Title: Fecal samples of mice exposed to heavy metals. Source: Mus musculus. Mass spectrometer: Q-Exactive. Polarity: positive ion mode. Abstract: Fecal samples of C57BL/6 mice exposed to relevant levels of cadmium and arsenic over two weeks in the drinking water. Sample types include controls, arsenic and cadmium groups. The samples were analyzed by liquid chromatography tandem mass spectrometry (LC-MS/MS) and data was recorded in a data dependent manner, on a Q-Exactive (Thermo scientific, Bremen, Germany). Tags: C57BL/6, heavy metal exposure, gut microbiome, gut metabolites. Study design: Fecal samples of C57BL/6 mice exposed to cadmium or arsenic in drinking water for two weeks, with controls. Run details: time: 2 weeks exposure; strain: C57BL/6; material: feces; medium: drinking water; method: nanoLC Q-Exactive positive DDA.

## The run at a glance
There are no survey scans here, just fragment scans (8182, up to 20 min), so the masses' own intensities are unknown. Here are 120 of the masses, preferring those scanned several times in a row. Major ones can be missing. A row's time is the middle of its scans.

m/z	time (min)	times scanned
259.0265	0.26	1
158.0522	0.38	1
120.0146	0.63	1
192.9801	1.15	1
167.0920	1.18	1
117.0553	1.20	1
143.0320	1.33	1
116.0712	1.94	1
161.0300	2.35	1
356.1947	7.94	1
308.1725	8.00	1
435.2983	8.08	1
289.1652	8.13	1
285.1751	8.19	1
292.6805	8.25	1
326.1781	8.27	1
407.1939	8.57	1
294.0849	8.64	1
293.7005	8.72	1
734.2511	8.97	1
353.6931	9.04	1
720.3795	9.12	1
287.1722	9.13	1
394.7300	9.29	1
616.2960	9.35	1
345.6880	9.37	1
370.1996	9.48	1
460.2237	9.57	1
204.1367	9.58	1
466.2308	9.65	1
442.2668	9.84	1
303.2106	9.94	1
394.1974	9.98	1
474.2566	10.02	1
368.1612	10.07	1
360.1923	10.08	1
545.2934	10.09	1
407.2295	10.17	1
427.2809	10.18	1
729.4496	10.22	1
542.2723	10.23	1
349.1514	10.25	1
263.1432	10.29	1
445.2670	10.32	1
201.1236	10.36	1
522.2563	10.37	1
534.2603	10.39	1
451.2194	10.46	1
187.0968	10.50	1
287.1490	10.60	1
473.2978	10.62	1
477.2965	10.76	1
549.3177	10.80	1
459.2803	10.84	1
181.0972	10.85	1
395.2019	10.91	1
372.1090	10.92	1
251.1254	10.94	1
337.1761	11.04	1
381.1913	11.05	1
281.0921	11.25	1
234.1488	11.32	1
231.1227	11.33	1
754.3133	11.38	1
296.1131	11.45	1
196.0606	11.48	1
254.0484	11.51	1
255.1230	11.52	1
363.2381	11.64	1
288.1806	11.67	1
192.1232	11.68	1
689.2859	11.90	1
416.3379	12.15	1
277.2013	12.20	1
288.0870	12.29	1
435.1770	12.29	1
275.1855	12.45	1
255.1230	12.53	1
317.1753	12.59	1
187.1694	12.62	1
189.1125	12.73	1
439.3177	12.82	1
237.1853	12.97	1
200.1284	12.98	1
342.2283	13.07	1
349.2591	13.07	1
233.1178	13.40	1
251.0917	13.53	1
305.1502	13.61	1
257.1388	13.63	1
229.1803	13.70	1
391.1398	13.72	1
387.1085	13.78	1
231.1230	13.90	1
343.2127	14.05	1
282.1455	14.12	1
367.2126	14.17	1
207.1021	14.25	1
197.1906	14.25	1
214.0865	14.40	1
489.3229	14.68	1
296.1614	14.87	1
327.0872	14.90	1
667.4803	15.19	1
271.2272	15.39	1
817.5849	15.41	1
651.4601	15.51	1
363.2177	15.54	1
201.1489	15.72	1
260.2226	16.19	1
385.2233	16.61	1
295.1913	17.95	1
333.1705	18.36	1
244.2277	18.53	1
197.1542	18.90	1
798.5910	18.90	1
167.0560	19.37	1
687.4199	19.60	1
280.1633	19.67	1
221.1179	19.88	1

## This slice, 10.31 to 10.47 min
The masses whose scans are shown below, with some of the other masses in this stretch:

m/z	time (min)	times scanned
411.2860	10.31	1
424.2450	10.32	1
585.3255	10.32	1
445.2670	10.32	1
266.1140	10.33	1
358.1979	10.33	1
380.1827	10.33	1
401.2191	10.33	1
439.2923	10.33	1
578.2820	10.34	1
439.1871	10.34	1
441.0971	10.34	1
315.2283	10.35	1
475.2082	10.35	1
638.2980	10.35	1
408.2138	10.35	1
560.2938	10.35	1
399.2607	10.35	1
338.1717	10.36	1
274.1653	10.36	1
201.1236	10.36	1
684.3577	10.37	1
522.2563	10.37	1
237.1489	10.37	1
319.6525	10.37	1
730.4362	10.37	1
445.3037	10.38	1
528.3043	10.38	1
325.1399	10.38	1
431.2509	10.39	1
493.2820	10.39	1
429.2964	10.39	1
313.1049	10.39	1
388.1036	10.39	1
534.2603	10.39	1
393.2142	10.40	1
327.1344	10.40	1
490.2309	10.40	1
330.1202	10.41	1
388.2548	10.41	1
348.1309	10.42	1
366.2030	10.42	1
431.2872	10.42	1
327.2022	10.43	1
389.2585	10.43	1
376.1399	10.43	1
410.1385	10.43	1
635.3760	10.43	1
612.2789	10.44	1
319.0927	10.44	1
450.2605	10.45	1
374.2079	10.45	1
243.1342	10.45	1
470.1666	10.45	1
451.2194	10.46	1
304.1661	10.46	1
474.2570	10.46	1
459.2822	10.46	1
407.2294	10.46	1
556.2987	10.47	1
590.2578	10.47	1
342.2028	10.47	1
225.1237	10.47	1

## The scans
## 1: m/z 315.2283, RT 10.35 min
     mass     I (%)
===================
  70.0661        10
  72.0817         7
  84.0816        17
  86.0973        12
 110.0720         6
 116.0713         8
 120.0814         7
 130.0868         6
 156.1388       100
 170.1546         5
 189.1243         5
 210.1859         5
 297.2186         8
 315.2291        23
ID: Likely formula C16H30N2O4 ([M+H]+, ion C16H31N2O4+). Class: Carboxylic acids and derivatives.
Peaks:
  m/z 70.0661 C4H8N+
  m/z 72.0817 C4H10N+
  m/z 84.0816 C5H10N+
  m/z 86.0973 C5H12N+
  m/z 116.0713 C5H10NO2+
  m/z 120.0814 C8H10N+
  m/z 130.0868 C6H12NO2+
  m/z 156.1388 C9H18NO+
  m/z 170.1546 C10H20NO+
  m/z 189.1243 C8H17N2O3+
  m/z 210.1859 C13H24NO+
  m/z 297.2186 C16H29N2O3+ loss of H2O
  m/z 315.2291 precursor

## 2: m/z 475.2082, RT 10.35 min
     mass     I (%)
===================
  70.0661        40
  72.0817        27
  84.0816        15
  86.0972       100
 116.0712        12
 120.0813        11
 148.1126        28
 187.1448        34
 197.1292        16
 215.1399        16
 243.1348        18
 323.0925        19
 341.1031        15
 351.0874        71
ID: By mass alone: 148.1126 C10H14N+, 120.0813 C8H10N+, 116.0712 C5H10NO2+, 86.0972 C5H12N+, 84.0816 C5H10N+, 72.0817 C4H10N+, 70.0661 C4H8N+. Commonly read as 86.0972 (leucine or isoleucine immonium), 84.0816 (lysine or pipecolate immonium), 70.0661 (proline immonium), though other structures fit.

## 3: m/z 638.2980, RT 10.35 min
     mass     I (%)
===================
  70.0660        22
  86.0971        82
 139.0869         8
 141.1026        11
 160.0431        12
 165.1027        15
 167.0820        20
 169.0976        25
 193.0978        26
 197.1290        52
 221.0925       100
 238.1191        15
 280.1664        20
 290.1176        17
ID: By mass alone: 86.0971 C5H12N+, 70.0660 C4H8N+. Commonly read as 86.0971 (leucine or isoleucine immonium), 70.0660 (proline immonium), though other structures fit.

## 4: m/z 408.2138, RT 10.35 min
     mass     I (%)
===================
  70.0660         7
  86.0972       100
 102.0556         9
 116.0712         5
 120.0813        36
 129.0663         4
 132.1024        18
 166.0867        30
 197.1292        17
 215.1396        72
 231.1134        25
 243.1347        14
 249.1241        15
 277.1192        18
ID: [M+H]+ of C20H29N3O6; a weak lead is Ile-Glu-Phe, CCC(C)C(N)C(=O)NC(CCC(=O)O)C(=O)NC(Cc1ccccc1)C(=O)O or something close to it.
Peaks:
  m/z 70.0660 C4H8N+
  m/z 86.0972 C5H12N+
  m/z 102.0556 C4H8NO2+
  m/z 116.0712 C5H10NO2+
  m/z 120.0813 C8H10N+
  m/z 129.0663 C5H9N2O2+
  m/z 132.1024 C6H14NO2+
  m/z 166.0867 C9H12NO2+
  m/z 197.1292 C10H17N2O2+
  m/z 215.1396 C10H19N2O3+
  m/z 231.1134 C13H15N2O2+
  m/z 243.1347 C11H19N2O4+
  m/z 249.1241 C13H17N2O3+
  m/z 277.1192 C14H17N2O4+
Candidates for C20H29N3O6 [M+H]+, with the chance of each:
  Ile-Glu-Phe, CCC(C)C(N)C(=O)NC(CCC(=O)O)C(=O)NC(Cc1ccccc1)C(=O)O, p=0.18
  Leu-Glu-Phe, CC(C)CC(N)C(=O)NC(CCC(=O)O)C(=O)NC(Cc1ccccc1)C(=O)O, p=0.09
  Glu-Ile-Phe, CCC(C)C(NC(=O)C(N)CCC(=O)O)C(=O)NC(Cc1ccccc1)C(=O)O, p=0.04
  not listed, p=0.69

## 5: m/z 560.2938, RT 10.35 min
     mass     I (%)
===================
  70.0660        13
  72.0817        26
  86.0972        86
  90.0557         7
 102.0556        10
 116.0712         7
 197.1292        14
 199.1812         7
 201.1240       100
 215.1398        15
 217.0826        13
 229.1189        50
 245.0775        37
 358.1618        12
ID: Likely formula C24H41N5O10 ([M+H]+, ion C24H42N5O10+).
Peaks:
  m/z 70.0660 C4H8N+
  m/z 72.0817 C4H10N+
  m/z 86.0972 C5H12N+
  m/z 90.0557 C3H8NO2+
  m/z 102.0556 C4H8NO2+
  m/z 116.0712 C5H10NO2+
  m/z 197.1292 C10H17N2O2+
  m/z 199.1812 C11H23N2O+
  m/z 201.1240 C9H17N2O3+
  m/z 215.1398 C10H19N2O3+
  m/z 217.0826 C8H13N2O5+
  m/z 229.1189 C10H17N2O4+
  m/z 245.0775 C9H13N2O6+
  m/z 358.1618 C15H24N3O7+

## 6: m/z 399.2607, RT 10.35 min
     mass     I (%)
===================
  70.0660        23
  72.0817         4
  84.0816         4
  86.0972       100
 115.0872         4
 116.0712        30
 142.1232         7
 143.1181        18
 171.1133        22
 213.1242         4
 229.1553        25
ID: Likely formula C19H34N4O5 ([M+H]+, ion C19H35N4O5+).
Peaks:
  m/z 70.0660 C4H8N+
  m/z 72.0817 C4H10N+
  m/z 86.0972 C5H12N+
  m/z 115.0872 C5H11N2O+
  m/z 116.0712 C5H10NO2+
  m/z 142.1232 C8H16NO+
  m/z 143.1181 C7H15N2O+
  m/z 171.1133 C8H15N2O2+
  m/z 229.1553 C11H21N2O3+
Candidates for C19H34N4O5 [M+H]+, with the chance of each:
  CCC(C)C(NC(=O)CN)C(=O)NC(C(=O)N1CCCC1C(=O)O)C(C)CC (in silico), p=0.07
  CCC(C)C(NC(=O)CN)C(=O)NC(CC(C)C)C(=O)N1CCCC1C(=O)O (in silico), p=0.06
  not listed, p=0.87

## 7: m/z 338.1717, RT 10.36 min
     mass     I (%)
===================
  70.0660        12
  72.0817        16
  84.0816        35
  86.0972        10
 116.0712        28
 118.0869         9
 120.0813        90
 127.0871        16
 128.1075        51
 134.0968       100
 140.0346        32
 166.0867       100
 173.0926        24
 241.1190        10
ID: Likely formula C16H23N3O5 ([M+H]+, ion C16H24N3O5+).
Peaks:
  m/z 70.0660 C4H8N+
  m/z 72.0817 C4H10N+
  m/z 84.0816 C5H10N+
  m/z 86.0972 C5H12N+
  m/z 116.0712 C5H10NO2+
  m/z 118.0869 C5H12NO2+
  m/z 120.0813 C8H10N+
  m/z 127.0871 C6H11N2O+
  m/z 128.1075 C7H14NO+
  m/z 134.0968 C9H12N+
  m/z 140.0346 C6H6NO3+
  m/z 166.0867 C9H12NO2+
  m/z 173.0926 C7H13N2O3+
  m/z 241.1190 C11H17N2O4+ loss of C5H7NO

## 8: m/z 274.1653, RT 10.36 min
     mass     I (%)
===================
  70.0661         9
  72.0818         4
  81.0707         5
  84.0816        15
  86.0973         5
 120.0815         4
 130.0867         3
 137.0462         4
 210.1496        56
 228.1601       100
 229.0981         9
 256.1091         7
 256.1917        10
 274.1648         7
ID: Likely formula C13H23NO5 ([M+H]+, ion C13H24NO5+). Class: Carboxylic acids and derivatives.
Peaks:
  m/z 70.0661 C4H8N+
  m/z 72.0818 C4H10N+
  m/z 81.0707 C6H9+
  m/z 84.0816 C5H10N+
  m/z 86.0973 C5H12N+
  m/z 120.0815 C8H10N+
  m/z 210.1496 C12H20NO2+ loss of CH2O2 + H2O
  m/z 228.1601 C12H22NO3+ loss of CH2O2
  m/z 274.1648 precursor

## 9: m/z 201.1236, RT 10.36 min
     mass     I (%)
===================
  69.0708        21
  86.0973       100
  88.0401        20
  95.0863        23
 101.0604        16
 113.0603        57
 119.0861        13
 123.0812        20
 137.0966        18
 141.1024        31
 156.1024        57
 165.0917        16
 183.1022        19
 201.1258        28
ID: Tentative composition C9H17N2O3+. May be an in-source fragment.
Peaks:
  m/z 69.0708 C5H9+
  m/z 86.0973 C5H12N+
  m/z 88.0401 C3H6NO2+
  m/z 95.0863 C7H11+
  m/z 101.0604 C5H9O2+
  m/z 113.0603 C6H9O2+ loss of C3H8N2O
  m/z 123.0812 C8H11O+ loss of CH6N2O2
  m/z 141.1024 C7H13N2O+ loss of C2H4O2
  m/z 156.1024 C8H14NO2+ loss of CH3NO
  m/z 201.1258 precursor

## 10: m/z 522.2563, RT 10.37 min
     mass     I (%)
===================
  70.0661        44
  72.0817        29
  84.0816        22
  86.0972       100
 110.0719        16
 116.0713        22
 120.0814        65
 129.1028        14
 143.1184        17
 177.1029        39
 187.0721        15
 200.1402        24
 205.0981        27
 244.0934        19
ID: Likely formula C24H35N5O8 ([M+H]+, ion C24H36N5O8+).
Peaks:
  m/z 70.0661 C4H8N+
  m/z 72.0817 C4H10N+
  m/z 84.0816 C5H10N+
  m/z 86.0972 C5H12N+
  m/z 110.0719 C5H8N3+
  m/z 116.0713 C5H10NO2+
  m/z 120.0814 C8H10N+
  m/z 129.1028 C6H13N2O+
  m/z 143.1184 C7H15N2O+
  m/z 177.1029 C10H13N2O+
  m/z 187.0721 C7H11N2O4+
  m/z 200.1402 C9H18N3O2+
  m/z 205.0981 C11H13N2O2+
  m/z 244.0934 C9H14N3O5+

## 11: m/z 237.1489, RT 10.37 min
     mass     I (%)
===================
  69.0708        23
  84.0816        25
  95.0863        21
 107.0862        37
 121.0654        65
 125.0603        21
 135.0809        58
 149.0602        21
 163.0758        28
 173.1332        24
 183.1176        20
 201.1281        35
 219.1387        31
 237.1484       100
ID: Mass differences fit H2O to 219.1387, 2 H2O to 201.1281, 3 H2O to 183.1176, CH2O2 + H2O to 173.1332. By mass alone: 173.1332 C13H17+, 125.0603 C7H9O2+, 121.0654 C8H9O+, 107.0862 C8H11+, 95.0863 C7H11+, 84.0816 C5H10N+, 69.0708 C5H9+. Commonly read as 84.0816 (lysine or pipecolate immonium), though other structures fit.

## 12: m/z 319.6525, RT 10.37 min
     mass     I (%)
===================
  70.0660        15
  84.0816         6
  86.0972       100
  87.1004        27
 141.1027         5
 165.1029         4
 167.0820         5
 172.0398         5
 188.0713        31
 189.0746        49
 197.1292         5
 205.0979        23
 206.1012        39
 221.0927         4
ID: By mass alone: 86.0972 C5H12N+, 84.0816 C5H10N+, 70.0660 C4H8N+. Commonly read as 86.0972 (leucine or isoleucine immonium), though other structures fit.

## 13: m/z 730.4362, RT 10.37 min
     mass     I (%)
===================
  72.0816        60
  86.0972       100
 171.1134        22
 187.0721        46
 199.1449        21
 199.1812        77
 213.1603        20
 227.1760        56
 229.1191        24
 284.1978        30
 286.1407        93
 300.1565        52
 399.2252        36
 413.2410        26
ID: Likely formula C33H59N7O11 ([M+H]+, ion C33H60N7O11+).
Peaks:
  m/z 72.0816 C4H10N+
  m/z 86.0972 C5H12N+
  m/z 171.1134 C8H15N2O2+
  m/z 187.0721 C7H11N2O4+
  m/z 199.1449 C10H19N2O2+
  m/z 199.1812 C11H23N2O+
  m/z 213.1603 C11H21N2O2+
  m/z 227.1760 C12H23N2O2+
  m/z 229.1191 C10H17N2O4+
  m/z 284.1978 C14H26N3O3+
  m/z 286.1407 C12H20N3O5+
  m/z 300.1565 C13H22N3O5+

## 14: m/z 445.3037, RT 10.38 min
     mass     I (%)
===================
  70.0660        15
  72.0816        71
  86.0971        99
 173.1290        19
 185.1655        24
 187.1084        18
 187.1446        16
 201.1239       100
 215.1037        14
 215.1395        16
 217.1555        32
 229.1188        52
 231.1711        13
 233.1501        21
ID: Likely formula C21H40N4O6 ([M+H]+, ion C21H41N4O6+).
Peaks:
  m/z 70.0660 C4H8N+
  m/z 72.0816 C4H10N+
  m/z 86.0971 C5H12N+
  m/z 173.1290 C8H17N2O2+
  m/z 185.1655 C10H21N2O+
  m/z 187.1084 C8H15N2O3+
  m/z 187.1446 C9H19N2O2+
  m/z 201.1239 C9H17N2O3+
  m/z 215.1037 C9H15N2O4+
  m/z 215.1395 C10H19N2O3+
  m/z 217.1555 C10H21N2O3+
  m/z 229.1188 C10H17N2O4+
  m/z 231.1711 C11H23N2O3+
  m/z 233.1501 C10H21N2O4+

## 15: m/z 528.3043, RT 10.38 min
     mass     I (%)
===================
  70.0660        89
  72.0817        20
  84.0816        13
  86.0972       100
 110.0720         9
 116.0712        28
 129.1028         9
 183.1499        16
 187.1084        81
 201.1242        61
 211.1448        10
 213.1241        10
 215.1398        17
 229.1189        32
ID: Likely formula C24H41N5O8 ([M+H]+, ion C24H42N5O8+). Class: Polypeptides.
Peaks:
  m/z 70.0660 C4H8N+
  m/z 72.0817 C4H10N+
  m/z 84.0816 C5H10N+
  m/z 86.0972 C5H12N+
  m/z 110.0720 C5H8N3+
  m/z 116.0712 C5H10NO2+
  m/z 129.1028 C6H13N2O+
  m/z 183.1499 C10H19N2O+
  m/z 187.1084 C8H15N2O3+
  m/z 201.1242 C9H17N2O3+
  m/z 211.1448 C11H19N2O2+
  m/z 213.1241 C10H17N2O3+
  m/z 215.1398 C10H19N2O3+
  m/z 229.1189 C10H17N2O4+

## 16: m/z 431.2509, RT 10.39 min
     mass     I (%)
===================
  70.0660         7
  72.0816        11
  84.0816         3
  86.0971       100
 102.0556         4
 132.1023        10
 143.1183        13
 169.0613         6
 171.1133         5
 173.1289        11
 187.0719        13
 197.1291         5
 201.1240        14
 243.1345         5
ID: Likely formula C19H34N4O7 ([M+H]+, ion C19H35N4O7+).
Peaks:
  m/z 70.0660 C4H8N+
  m/z 72.0816 C4H10N+
  m/z 86.0971 C5H12N+
  m/z 132.1023 C6H14NO2+
  m/z 143.1183 C7H15N2O+
  m/z 169.0613 C7H9N2O3+
  m/z 171.1133 C8H15N2O2+
  m/z 173.1289 C8H17N2O2+
  m/z 187.0719 C7H11N2O4+
  m/z 197.1291 C10H17N2O2+
  m/z 201.1240 C9H17N2O3+
  m/z 243.1345 C11H19N2O4+

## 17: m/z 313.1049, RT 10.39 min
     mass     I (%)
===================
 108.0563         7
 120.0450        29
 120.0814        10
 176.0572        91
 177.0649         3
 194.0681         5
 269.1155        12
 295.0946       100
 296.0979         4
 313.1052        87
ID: [M+H]+, C14H12N6O3, Nc1nc(=O)c2nc(CNc3ccc(C(=O)O)cc3)cnc2[nH]1, Pteroic acid [level 2]. (Organoheterocyclic compounds / Pteridines and derivatives).
Peaks:
  m/z 108.0563 C5H6N3+
  m/z 120.0450 C7H6NO+
  m/z 176.0572 C7H6N5O+
  m/z 194.0681 C7H8N5O2+
  m/z 269.1155 C13H13N6O+ loss of CO2
  m/z 295.0946 C14H11N6O2+ loss of H2O
  m/z 313.1052 precursor

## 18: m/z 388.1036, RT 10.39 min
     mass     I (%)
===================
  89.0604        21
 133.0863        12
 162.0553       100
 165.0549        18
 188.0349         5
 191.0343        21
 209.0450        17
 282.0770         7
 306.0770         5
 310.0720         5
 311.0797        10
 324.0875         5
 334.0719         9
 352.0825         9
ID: Likely formula C19H17NO8 ([M+H]+, ion C19H18NO8+).
Peaks:
  m/z 89.0604 C4H9O2+
  m/z 162.0553 C9H8NO2+
  m/z 165.0549 C9H9O3+
  m/z 188.0349 C10H6NO3+
  m/z 191.0343 C10H7O4+
  m/z 209.0450 C10H9O5+
  m/z 282.0770 C16H12NO4+
  m/z 306.0770 C18H12NO4+
  m/z 310.0720 C17H12NO5+ loss of C2H6O3
  m/z 324.0875 C18H14NO5+ loss of CH2O2 + H2O
  m/z 334.0719 C19H12NO5+ loss of 3 H2O
  m/z 352.0825 C19H14NO6+ loss of 2 H2O

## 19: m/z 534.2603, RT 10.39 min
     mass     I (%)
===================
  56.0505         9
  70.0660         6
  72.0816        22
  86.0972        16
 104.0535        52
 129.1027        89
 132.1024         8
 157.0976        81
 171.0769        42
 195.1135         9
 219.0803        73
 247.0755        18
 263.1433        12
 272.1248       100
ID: Likely formula C22H39N5O8S ([M+H]+, ion C22H40N5O8S+).
Peaks:
  m/z 56.0505 C3H6N+
  m/z 70.0660 C4H8N+
  m/z 72.0816 C4H10N+
  m/z 86.0972 C5H12N+
  m/z 104.0535 C4H10NS+
  m/z 129.1027 C6H13N2O+
  m/z 132.1024 C6H14NO2+
  m/z 157.0976 C7H13N2O2+
  m/z 171.0769 C7H11N2O3+
  m/z 195.1135 C10H15N2O2+
  m/z 247.0755 C9H15N2O4S+
  m/z 272.1248 C11H18N3O5+

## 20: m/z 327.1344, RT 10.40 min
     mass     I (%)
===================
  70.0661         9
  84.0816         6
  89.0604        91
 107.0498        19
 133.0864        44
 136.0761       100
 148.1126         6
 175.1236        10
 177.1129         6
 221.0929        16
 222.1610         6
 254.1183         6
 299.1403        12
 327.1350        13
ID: [M+H]+ of C18H18N2O4; a weak lead is O=C1NC(Cc2ccc(O)cc2)C(=O)NC1Cc1ccc(O)cc1 or something close to it. Class: Carboxylic acids and derivatives.
Peaks:
  m/z 70.0661 C4H8N+
  m/z 84.0816 C5H10N+
  m/z 107.0498 C7H7O+
  m/z 136.0761 C8H10NO+
  m/z 148.1126 C10H14N+
  m/z 175.1236 C11H15N2+
  m/z 221.0929 C11H13N2O3+
  m/z 254.1183 C16H16NO2+ loss of C2H3NO2
  m/z 299.1403 C17H19N2O3+ loss of CO
  m/z 327.1350 precursor
Candidates for C18H18N2O4 [M+H]+, with the chance of each:
  O=C1NC(Cc2ccc(O)cc2)C(=O)NC1Cc1ccc(O)cc1, p=0.31
  not listed, p=0.69

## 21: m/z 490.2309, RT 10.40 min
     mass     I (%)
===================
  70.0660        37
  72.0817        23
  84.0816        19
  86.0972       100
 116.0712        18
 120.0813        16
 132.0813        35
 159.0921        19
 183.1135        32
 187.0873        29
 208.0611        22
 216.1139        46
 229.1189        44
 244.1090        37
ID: Likely formula C23H31N5O7 ([M+H]+, ion C23H32N5O7+). Class: Polypeptides.
Peaks:
  m/z 70.0660 C4H8N+
  m/z 72.0817 C4H10N+
  m/z 84.0816 C5H10N+
  m/z 86.0972 C5H12N+
  m/z 116.0712 C5H10NO2+
  m/z 120.0813 C8H10N+
  m/z 132.0813 C9H10N+
  m/z 159.0921 C10H11N2+
  m/z 183.1135 C9H15N2O2+
  m/z 187.0873 C11H11N2O+
  m/z 208.0611 C10H10NO4+
  m/z 216.1139 C12H14N3O+
  m/z 229.1189 C10H17N2O4+
  m/z 244.1090 C13H14N3O2+

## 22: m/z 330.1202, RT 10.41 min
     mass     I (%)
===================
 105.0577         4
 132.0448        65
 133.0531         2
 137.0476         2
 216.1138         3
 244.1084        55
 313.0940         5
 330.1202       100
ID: Unknown.

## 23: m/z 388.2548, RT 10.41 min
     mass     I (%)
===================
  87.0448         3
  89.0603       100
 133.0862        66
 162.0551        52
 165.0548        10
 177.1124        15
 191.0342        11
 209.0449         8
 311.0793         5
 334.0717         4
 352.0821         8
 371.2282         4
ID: Composition C16H38NO9+; not identified further.
Peaks:
  m/z 89.0603 C4H9O2+
  m/z 133.0862 C6H13O3+
  m/z 162.0551 C9H8NO2+
  m/z 165.0548 C9H9O3+
  m/z 177.1124 C8H17O4+

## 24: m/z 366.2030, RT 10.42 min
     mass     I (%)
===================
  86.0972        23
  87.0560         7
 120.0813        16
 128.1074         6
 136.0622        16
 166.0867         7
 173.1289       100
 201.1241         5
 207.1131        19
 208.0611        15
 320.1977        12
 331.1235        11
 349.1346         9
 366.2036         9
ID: [M+H]+ of C18H27N3O5; a weak lead is Ser-Leu-Phe, CC(C)CC(NC(=O)C(N)CO)C(=O)NC(Cc1ccccc1)C(=O)O or something close to it. Class: Polypeptides.
Peaks:
  m/z 86.0972 C5H12N+
  m/z 87.0560 C3H7N2O+
  m/z 120.0813 C8H10N+
  m/z 128.1074 C7H14NO+
  m/z 166.0867 C9H12NO2+
  m/z 173.1289 C8H17N2O2+
  m/z 201.1241 C9H17N2O3+
  m/z 207.1131 C11H15N2O2+
  m/z 208.0611 C10H10NO4+
  m/z 320.1977 C17H26N3O3+ loss of CH2O2
  m/z 366.2036 precursor
Candidates for C18H27N3O5 [M+H]+, with the chance of each:
  Ser-Leu-Phe, CC(C)CC(NC(=O)C(N)CO)C(=O)NC(Cc1ccccc1)C(=O)O, p=0.13
  Ser-Ile-Phe, CCC(C)C(NC(=O)C(N)CO)C(=O)NC(Cc1ccccc1)C(=O)O, p=0.07
  not listed, p=0.80

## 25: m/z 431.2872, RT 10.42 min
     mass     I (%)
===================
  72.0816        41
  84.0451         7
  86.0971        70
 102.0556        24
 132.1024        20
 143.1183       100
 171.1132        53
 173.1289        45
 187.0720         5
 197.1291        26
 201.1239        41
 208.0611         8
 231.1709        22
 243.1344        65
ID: Tentative composition C20H39N4O6+.
Peaks:
  m/z 72.0816 C4H10N+
  m/z 84.0451 C4H6NO+
  m/z 86.0971 C5H12N+
  m/z 102.0556 C4H8NO2+
  m/z 132.1024 C6H14NO2+
  m/z 143.1183 C7H15N2O+
  m/z 171.1132 C8H15N2O2+
  m/z 173.1289 C8H17N2O2+
  m/z 187.0720 C7H11N2O4+
  m/z 197.1291 C10H17N2O2+
  m/z 201.1239 C9H17N2O3+
  m/z 208.0611 C10H10NO4+
  m/z 231.1709 C11H23N2O3+
  m/z 243.1344 C11H19N2O4+

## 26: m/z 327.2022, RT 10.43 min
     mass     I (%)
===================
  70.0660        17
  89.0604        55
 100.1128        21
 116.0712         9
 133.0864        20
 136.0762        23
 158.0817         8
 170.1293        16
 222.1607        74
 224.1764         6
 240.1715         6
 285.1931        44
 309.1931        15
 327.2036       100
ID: Likely formula C15H26N4O4 ([M+H]+, ion C15H27N4O4+). Class: Carboxylic acids and derivatives.
Peaks:
  m/z 70.0660 C4H8N+
  m/z 100.1128 C6H14N+
  m/z 116.0712 C5H10NO2+
  m/z 136.0762 C8H10NO+
  m/z 158.0817 C7H12NO3+
  m/z 170.1293 C8H16N3O+
  m/z 222.1607 C12H20N3O+
  m/z 224.1764 C12H22N3O+
  m/z 240.1715 C12H22N3O2+ loss of C3H5NO2
  m/z 285.1931 C13H25N4O3+ loss of C2H2O
  m/z 309.1931 C15H25N4O3+ loss of H2O
  m/z 327.2036 precursor

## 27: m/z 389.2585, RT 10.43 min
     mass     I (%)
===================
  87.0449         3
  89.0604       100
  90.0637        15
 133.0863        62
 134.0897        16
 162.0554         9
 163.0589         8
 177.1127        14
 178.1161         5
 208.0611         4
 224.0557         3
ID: Likely Octaethylene glycol, OCCOCCOCCOCCOCCOCCOCCOCCO (C16H34O9, [M+NH4]+). Class: Organooxygen compounds. What was isolated is the M+1 isotope of that ion.

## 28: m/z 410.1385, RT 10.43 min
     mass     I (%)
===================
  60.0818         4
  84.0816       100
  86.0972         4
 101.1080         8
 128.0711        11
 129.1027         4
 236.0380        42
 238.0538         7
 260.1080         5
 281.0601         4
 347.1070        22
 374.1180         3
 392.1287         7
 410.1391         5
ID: Likely formula C18H23N3O6S ([M+H]+, ion C18H24N3O6S+). Class: Carboxylic acids and derivatives.
Peaks:
  m/z 60.0818 C3H10N+
  m/z 84.0816 C5H10N+
  m/z 86.0972 C5H12N+
  m/z 101.1080 C5H13N2+
  m/z 128.0711 C6H10NO2+
  m/z 129.1027 C6H13N2O+
  m/z 236.0380 C11H10NO3S+
  m/z 238.0538 C11H12NO3S+
  m/z 260.1080 C10H18N3O3S+
  m/z 347.1070 C17H19N2O4S+ loss of CH5NO2
  m/z 392.1287 C18H22N3O5S+ loss of H2O
  m/z 410.1391 precursor

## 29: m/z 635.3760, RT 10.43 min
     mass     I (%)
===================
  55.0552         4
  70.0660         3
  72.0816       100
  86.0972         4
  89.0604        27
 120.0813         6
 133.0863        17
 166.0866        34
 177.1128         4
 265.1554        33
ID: Tentative formulas, best first: C30H55N2O12+, score 0.17. By mass alone: 120.0813 C8H10N+, 89.0604 C4H9O2+, 72.0816 C4H10N+. Commonly read as 89.0604 (polyethylene glycol unit), though other structures fit.

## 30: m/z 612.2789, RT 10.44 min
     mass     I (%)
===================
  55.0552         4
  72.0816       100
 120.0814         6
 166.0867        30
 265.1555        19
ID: By mass alone: 120.0814 C8H10N+, 72.0816 C4H10N+.

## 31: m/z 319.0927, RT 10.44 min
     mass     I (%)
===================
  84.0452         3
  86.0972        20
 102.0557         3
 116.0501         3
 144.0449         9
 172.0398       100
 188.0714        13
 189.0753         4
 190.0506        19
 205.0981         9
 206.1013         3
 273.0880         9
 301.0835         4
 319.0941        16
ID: Likely formula C15H14N2O6 ([M+H]+, ion C15H15N2O6+). Class: Carboxylic acids and derivatives.
Peaks:
  m/z 144.0449 C9H6NO+
  m/z 172.0398 C10H6NO2+
  m/z 188.0714 C11H10NO2+
  m/z 190.0506 C10H8NO3+
  m/z 205.0981 C11H13N2O2+
  m/z 273.0880 C14H13N2O4+ loss of CH2O2
  m/z 319.0941 precursor
Candidates for C15H14N2O6 [M+H]+, with the chance of each:
  N#CC(=Cc1ccc(O)cc1)C(=O)NC(CCC(=O)O)C(=O)O (in silico), p=0.12
  O=C(O)CCC(NC(=O)c1cc(=O)[nH]c2ccccc12)C(=O)O (in silico), p=0.07
  not listed, p=0.81

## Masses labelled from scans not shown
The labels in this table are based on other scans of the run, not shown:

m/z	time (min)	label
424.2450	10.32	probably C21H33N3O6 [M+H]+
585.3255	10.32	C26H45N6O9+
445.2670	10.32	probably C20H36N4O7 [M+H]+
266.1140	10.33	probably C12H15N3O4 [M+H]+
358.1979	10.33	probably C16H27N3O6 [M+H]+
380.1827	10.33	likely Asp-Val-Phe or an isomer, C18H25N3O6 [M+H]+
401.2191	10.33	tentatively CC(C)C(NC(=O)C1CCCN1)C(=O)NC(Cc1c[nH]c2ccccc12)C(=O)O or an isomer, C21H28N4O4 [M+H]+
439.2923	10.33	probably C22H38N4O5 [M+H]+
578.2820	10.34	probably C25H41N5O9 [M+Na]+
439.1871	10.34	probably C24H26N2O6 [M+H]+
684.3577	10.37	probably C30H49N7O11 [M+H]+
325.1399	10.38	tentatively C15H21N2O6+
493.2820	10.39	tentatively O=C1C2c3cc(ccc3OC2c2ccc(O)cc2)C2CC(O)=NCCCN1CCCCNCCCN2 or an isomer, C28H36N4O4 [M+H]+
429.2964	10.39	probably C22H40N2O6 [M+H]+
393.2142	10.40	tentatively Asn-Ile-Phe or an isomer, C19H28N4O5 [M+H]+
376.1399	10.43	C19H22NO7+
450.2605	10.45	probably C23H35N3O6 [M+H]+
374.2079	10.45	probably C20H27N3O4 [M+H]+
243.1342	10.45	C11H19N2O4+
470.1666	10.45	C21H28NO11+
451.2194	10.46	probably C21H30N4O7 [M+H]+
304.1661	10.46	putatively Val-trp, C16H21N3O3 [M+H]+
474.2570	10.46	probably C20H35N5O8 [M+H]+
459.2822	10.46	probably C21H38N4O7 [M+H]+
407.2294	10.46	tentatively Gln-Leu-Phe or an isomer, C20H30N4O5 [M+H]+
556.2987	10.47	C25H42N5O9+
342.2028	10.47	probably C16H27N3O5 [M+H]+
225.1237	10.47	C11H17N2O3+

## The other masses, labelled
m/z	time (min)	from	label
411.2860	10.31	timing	probably [M+H-H2O]+ of the molecule that gives 429.2964 (C22H40N2O6)
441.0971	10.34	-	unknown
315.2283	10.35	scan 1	probably C16H30N2O4 [M+H]+
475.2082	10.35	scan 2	unknown
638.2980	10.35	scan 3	unknown
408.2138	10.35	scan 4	tentatively Ile-Glu-Phe or an isomer, C20H29N3O6 [M+H]+
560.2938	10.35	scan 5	probably C24H41N5O10 [M+H]+
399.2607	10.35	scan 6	probably C19H34N4O5 [M+H]+
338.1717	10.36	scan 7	probably C16H23N3O5 [M+H]+
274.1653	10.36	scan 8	probably C13H23NO5 [M+H]+
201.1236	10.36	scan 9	tentatively C9H17N2O3+
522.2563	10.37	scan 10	probably C24H35N5O8 [M+H]+
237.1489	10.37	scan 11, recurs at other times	unknown (perhaps background, or a peak's tail)
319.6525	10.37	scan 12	unknown
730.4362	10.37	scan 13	probably C33H59N7O11 [M+H]+
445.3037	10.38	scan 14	probably C21H40N4O6 [M+H]+
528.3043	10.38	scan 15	probably C24H41N5O8 [M+H]+
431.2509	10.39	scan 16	probably C19H34N4O7 [M+H]+
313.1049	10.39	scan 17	putatively Pteroic acid, C14H12N6O3 [M+H]+
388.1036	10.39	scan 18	probably C19H17NO8 [M+H]+
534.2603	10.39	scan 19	probably C22H39N5O8S [M+H]+
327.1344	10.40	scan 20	tentatively O=C1NC(Cc2ccc(O)cc2)C(=O)NC1Cc1ccc(O)cc1 or an isomer, C18H18N2O4 [M+H]+
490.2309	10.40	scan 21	probably C23H31N5O7 [M+H]+
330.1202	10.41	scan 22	unknown
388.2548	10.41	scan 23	C16H38NO9+
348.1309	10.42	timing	probably [M+2Na-H]+ of the molecule that gives 304.1661 (putatively Val-trp)
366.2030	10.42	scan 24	tentatively Ser-Leu-Phe or an isomer, C18H27N3O5 [M+H]+
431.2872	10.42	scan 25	tentatively C20H39N4O6+
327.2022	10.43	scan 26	probably C15H26N4O4 [M+H]+
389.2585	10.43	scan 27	perhaps an isotope peak of C16H38NO9+
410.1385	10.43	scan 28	probably C18H23N3O6S [M+H]+
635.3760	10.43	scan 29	unknown
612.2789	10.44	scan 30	unknown
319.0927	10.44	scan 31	probably C15H14N2O6 [M+H]+
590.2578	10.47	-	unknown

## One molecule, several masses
- At 10.39 min, 2 masses probably come from one molecule, C22H40N2O6: 429.2964 [M+H]+ and 411.2860 [M+H-H2O]+.
- At 10.46 min, 2 masses probably come from one molecule, putatively Val-trp (C16H21N3O3): 304.1661 [M+H]+ and 348.1309 [M+2Na-H]+.